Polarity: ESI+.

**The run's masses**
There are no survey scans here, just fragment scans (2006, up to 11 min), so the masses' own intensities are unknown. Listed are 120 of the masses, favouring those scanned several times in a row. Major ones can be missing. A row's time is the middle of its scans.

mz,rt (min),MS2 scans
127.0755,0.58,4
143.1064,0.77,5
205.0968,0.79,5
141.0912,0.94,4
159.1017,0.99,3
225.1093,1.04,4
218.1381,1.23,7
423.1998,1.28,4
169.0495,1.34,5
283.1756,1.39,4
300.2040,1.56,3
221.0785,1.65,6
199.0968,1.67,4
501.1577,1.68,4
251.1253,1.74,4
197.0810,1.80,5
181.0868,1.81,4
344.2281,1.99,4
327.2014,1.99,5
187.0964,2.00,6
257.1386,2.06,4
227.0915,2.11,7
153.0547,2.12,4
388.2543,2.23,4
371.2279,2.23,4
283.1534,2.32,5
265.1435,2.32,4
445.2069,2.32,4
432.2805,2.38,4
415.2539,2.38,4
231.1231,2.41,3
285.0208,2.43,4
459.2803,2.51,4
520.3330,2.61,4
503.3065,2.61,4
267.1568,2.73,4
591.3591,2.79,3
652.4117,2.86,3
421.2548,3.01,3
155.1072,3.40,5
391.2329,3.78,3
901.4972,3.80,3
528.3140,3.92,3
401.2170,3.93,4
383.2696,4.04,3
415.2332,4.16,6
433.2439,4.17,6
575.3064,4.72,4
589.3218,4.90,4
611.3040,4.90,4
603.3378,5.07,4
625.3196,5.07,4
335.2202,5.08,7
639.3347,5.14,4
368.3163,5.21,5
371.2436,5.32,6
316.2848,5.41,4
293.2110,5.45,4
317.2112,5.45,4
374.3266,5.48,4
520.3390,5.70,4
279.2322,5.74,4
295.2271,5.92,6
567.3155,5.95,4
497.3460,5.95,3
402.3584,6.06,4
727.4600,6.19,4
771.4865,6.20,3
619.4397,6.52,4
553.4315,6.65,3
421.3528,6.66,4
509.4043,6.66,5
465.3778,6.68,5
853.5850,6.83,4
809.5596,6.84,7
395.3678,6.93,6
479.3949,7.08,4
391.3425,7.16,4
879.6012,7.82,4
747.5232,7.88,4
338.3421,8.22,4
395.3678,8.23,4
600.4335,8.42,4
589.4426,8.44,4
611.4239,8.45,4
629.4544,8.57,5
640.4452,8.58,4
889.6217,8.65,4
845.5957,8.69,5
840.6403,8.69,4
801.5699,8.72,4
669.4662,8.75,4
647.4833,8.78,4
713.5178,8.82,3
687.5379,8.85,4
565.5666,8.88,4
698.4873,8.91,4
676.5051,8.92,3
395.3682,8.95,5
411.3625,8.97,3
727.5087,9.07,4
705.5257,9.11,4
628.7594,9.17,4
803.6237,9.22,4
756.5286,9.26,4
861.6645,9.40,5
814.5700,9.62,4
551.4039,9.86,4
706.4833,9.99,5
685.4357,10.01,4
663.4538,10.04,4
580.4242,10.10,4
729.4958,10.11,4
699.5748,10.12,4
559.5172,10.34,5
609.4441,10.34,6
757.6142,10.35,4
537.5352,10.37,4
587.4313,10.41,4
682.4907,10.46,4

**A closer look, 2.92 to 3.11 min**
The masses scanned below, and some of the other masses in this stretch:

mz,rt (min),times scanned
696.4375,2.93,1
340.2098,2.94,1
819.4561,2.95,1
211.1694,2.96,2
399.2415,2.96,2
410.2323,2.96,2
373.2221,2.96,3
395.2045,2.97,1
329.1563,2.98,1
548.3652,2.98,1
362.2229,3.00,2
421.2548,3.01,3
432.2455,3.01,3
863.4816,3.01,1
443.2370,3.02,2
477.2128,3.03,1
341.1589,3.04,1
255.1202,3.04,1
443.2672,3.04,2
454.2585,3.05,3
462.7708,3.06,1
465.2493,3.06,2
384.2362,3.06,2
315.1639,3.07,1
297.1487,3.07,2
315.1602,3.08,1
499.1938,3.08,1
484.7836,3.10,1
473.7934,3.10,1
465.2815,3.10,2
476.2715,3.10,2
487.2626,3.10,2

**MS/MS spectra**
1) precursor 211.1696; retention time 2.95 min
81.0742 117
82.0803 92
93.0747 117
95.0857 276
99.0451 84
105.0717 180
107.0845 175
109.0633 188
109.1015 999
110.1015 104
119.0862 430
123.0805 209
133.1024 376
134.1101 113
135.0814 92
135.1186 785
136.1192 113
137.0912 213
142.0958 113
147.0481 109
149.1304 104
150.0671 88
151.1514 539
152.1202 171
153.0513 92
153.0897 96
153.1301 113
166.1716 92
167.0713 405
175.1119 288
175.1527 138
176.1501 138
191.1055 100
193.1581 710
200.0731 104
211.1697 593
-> Ion formula C13H23O2+; adduct and structure open. A better scan would help confirm this.

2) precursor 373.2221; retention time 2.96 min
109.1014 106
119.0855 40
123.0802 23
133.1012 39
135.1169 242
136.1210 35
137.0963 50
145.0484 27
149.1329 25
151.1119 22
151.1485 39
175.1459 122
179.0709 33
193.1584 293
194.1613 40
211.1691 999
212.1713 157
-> Tentatively CC1=C(CCC(C)OC2OC(CO)C(O)C(O)C2O)C(C)(C)CC(=O)C1 or a related isomer (C19H32O7, [M+H]+). (p = 0.56). Likely class: Fatty Acyls.
Fragment ions:
109.1014 C8H13+
135.1169 C10H15+
137.0963 C9H13O+
193.1584 C13H21O+
211.1691 C13H23O2+

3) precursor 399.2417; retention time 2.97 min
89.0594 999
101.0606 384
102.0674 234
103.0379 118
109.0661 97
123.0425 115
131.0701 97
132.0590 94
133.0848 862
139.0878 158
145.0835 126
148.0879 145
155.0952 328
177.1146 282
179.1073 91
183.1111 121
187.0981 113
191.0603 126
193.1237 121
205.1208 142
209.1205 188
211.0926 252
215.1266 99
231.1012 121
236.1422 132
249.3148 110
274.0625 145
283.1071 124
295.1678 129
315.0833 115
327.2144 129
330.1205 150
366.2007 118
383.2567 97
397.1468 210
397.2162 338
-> Tentative composition C18H39O7S+.

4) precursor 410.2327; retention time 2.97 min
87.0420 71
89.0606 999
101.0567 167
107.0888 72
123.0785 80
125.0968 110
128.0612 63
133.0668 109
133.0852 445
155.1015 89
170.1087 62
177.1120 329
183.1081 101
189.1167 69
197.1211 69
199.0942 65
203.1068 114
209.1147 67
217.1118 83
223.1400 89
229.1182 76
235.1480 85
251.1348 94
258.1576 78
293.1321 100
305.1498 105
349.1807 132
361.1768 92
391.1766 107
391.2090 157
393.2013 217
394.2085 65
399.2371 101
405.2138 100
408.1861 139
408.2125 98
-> Tentative composition C25H32NO4+. (p = 0.68).
Fragment ions:
125.0968 C8H13O+
203.1068 C13H15O2+
235.1480 C18H19+
293.1321 C23H17+
349.1807 C23H25O3+ loss of C2H7NO

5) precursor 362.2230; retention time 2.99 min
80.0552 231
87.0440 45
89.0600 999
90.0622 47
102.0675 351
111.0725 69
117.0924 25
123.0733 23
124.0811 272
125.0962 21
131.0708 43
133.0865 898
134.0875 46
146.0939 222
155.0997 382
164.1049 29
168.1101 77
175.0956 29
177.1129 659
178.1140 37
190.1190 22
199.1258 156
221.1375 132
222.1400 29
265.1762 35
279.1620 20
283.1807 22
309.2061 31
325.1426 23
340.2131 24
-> By mass alone: 133.0865 C6H13O3+, 89.0600 C4H9O2+. Often a marker: 133.0865 (polyethylene glycol unit), 89.0600 (polyethylene glycol unit); isomers are possible. Formula: undetermined. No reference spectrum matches.

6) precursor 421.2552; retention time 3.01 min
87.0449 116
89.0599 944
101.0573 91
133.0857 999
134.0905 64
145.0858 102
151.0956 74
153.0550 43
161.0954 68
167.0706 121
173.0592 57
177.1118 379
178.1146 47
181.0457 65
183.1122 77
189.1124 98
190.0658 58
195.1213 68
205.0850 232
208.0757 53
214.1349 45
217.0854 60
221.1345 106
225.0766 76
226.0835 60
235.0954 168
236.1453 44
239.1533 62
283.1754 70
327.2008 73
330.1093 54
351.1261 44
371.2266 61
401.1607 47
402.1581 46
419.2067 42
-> By mass alone: 167.0706 C9H11O3+, 145.0858 C7H13O3+, 133.0857 C6H13O3+, 89.0599 C4H9O2+. Often a marker: 133.0857 (polyethylene glycol unit), 89.0599 (polyethylene glycol unit); isomers are possible. Formula: undetermined. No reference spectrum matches.

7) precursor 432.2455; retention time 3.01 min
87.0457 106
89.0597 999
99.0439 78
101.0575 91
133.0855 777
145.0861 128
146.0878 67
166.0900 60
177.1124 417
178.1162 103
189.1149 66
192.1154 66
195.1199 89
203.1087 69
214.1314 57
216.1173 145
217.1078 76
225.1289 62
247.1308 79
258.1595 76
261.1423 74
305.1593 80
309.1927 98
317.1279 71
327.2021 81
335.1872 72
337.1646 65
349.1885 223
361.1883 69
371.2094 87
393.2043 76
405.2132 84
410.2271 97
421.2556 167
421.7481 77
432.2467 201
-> By mass alone: 145.0861 C7H13O3+, 99.0439 C5H7O2+, 89.0597 C4H9O2+. Often a marker: 89.0597 (polyethylene glycol unit); isomers are possible. Formula: undetermined. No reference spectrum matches.

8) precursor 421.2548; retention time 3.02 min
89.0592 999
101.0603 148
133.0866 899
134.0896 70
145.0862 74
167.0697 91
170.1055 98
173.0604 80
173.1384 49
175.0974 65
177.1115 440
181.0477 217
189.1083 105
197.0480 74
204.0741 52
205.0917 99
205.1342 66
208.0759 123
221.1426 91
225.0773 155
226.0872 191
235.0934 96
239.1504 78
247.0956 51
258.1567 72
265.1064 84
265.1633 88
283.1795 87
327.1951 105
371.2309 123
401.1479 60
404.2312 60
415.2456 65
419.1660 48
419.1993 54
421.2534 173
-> By mass alone: 145.0862 C7H13O3+, 133.0866 C6H13O3+, 101.0603 C5H9O2+. Often a marker: 133.0866 (polyethylene glycol unit); isomers are possible. Formula: undetermined. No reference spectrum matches.

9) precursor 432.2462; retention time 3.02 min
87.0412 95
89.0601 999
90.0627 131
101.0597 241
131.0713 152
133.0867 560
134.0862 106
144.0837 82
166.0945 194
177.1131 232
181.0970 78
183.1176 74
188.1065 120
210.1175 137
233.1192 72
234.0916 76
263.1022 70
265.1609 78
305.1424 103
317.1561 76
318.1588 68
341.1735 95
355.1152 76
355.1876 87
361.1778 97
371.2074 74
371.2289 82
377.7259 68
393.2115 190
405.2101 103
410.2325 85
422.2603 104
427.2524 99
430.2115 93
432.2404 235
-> By mass alone: 101.0597 C5H9O2+, 89.0601 C4H9O2+. Often a marker: 89.0601 (polyethylene glycol unit); isomers are possible. Formula: undetermined. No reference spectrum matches.

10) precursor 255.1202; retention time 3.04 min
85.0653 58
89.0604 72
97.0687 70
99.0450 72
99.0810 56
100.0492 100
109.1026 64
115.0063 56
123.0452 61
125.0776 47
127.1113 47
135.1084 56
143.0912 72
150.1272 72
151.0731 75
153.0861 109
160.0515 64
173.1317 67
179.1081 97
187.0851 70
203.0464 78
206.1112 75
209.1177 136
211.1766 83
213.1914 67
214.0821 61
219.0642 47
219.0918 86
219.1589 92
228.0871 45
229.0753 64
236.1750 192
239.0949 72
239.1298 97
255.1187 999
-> By mass alone: 99.0810 C6H11O+, 85.0653 C5H9O+. Formula: undetermined. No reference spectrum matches.

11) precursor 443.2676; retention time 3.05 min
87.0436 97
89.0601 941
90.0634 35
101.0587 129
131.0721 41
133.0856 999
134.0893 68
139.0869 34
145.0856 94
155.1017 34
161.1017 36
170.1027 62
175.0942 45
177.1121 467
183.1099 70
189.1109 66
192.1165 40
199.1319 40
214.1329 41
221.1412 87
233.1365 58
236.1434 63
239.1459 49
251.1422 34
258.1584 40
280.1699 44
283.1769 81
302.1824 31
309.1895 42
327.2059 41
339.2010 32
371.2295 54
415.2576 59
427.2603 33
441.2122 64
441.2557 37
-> By mass alone: 145.0856 C7H13O3+, 133.0856 C6H13O3+, 89.0601 C4H9O2+. Often a marker: 133.0856 (polyethylene glycol unit), 89.0601 (polyethylene glycol unit); isomers are possible. Formula: undetermined. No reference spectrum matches.

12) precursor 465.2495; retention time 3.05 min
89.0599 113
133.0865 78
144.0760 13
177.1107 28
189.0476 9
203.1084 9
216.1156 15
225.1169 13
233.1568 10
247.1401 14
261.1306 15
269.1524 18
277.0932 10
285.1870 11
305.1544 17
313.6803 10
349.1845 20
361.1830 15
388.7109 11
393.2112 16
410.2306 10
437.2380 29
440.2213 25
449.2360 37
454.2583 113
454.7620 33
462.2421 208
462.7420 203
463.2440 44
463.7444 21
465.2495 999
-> By mass alone: 133.0865 C6H13O3+, 89.0599 C4H9O2+. Often a marker: 133.0865 (polyethylene glycol unit), 89.0599 (polyethylene glycol unit); isomers are possible. Formula: undetermined. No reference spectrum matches.

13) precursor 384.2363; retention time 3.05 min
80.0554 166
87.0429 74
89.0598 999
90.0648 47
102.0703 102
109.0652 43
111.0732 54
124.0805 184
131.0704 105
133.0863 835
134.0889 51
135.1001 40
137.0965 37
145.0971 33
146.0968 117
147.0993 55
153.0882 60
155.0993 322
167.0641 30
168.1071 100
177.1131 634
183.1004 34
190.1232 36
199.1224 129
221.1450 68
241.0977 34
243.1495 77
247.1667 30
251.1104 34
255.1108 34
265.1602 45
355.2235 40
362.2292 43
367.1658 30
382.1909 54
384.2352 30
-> By mass alone: 146.0968 C10H12N+, 133.0863 C6H13O3+, 131.0704 C6H11O3+, 89.0598 C4H9O2+. Often a marker: 133.0863 (polyethylene glycol unit), 89.0598 (polyethylene glycol unit); isomers are possible. Formula: undetermined. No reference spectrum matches.

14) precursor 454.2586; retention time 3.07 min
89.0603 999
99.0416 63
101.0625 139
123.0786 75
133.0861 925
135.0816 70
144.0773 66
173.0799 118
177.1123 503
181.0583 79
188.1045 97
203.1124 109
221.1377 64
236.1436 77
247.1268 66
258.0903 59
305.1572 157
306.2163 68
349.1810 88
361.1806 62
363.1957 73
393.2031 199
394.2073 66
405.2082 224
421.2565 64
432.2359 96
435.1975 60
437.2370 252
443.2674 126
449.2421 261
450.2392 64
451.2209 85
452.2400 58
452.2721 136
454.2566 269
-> By mass alone: 144.0773 C5H10N3O2+, 133.0861 C6H13O3+. Often a marker: 133.0861 (polyethylene glycol unit); isomers are possible. Formula: undetermined. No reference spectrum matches.

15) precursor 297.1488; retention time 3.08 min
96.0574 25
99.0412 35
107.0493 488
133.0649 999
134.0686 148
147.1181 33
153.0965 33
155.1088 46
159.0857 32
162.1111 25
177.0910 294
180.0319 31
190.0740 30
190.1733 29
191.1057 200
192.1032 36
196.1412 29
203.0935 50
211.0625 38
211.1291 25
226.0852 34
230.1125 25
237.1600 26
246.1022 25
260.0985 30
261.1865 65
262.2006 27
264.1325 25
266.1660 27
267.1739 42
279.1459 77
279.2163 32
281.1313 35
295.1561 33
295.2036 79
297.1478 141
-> Ion C19H21O3+, likely [M+H]+ of C19H20O3; structure open. A better scan would help confirm this. (p = 0.75).
Fragment ions:
107.0493 C7H7O+
133.0649 C9H9O+
177.0910 C11H13O2+
297.1478 C19H21O3+ precursor

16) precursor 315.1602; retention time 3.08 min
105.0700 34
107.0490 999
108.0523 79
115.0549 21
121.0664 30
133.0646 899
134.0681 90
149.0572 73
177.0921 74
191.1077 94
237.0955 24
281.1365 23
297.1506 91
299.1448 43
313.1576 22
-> Tentatively Platyphyllonol, O=C(CCc1ccc(O)cc1)CC(O)CCc1ccc(O)cc1 (C19H22O4, [M+H]+). (p = 0.64). Likely class: Diarylheptanoids.
Ranked candidates for C19H22O4 [M+H]+:
Platyphyllonol, O=C(CCc1ccc(O)cc1)CC(O)CCc1ccc(O)cc1: 0.64
other: 0.36
Fragment ions:
107.0490 C7H7O+
133.0646 C9H9O+
177.0921 C11H13O2+
191.1077 C12H15O2+

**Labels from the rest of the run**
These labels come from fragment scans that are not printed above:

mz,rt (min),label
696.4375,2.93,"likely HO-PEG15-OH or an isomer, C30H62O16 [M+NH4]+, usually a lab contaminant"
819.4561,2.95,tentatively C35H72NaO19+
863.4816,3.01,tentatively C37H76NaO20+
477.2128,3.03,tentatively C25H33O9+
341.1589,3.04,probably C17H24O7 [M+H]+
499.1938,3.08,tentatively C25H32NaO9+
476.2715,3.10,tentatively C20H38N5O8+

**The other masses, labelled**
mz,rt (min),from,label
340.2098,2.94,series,"likely a PEG-type polymer or detergent, in a series with steps of C2H4O"
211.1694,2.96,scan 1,probably C13H23O2+
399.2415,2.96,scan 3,"tentatively C18H39O7S+, in a PEG-type series, so probably a contaminant"
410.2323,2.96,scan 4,"tentatively C25H32NO4+, in a PEG-type series, so probably a contaminant"
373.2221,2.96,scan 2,"tentatively CC1=C(CCC(C)OC2OC(CO)C(O)C(O)C2O)C(C)(C)CC(=O)C1 or an isomer, C19H32O7 [M+H]+"
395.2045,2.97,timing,probably [M+Na]+ of the molecule that gives 373.2221 (C19H32O7)
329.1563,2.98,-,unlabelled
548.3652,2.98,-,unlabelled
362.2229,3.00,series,"likely a PEG-type polymer or detergent, in a series with steps of C2H4O"
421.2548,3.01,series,"likely a PEG-type polymer or detergent, in a series with steps of C2H4O"
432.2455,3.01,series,"likely a PEG-type polymer or detergent, in a series with steps of C2H4O"
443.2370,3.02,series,"likely a PEG-type polymer or detergent, in a series with steps of C2H4O"
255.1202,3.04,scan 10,unlabelled
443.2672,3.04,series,"likely a PEG-type polymer or detergent, in a series with steps of C2H4O"
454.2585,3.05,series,"likely a PEG-type polymer or detergent, in a series with steps of C2H4O"
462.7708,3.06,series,"likely a PEG-type polymer or detergent, in a series with steps of C2H4O"
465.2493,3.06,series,"likely a PEG-type polymer or detergent, in a series with steps of C2H4O"
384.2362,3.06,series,"likely a PEG-type polymer or detergent, in a series with steps of C2H4O"
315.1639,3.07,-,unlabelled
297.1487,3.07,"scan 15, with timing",probably [M+H-H2O]+ of the molecule that gives 315.1602 (tentatively Platyphyllonol)
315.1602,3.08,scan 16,"tentatively Platyphyllonol, C19H22O4 [M+H]+"
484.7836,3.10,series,"likely a PEG-type polymer or detergent, in a series with steps of C2H4O"
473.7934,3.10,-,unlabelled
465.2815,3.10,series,"likely a PEG-type polymer or detergent, in a series with steps of C2H4O"
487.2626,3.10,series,"likely a PEG-type polymer or detergent, in a series with steps of C2H4O"

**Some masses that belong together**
- At 2.96 min, 2 masses probably come from one molecule, tentatively CC1=C(CCC(C)OC2OC(CO)C(O)C(O)C2O)C(C)(C)CC(=O)C1 or an isomer (C19H32O7): 373.2221 [M+H]+ and 395.2045 [M+Na]+.
- At 3.08 min, 2 masses probably come from one molecule, tentatively Platyphyllonol (C19H22O4): 315.1602 [M+H]+ and 297.1487 [M+H-H2O]+.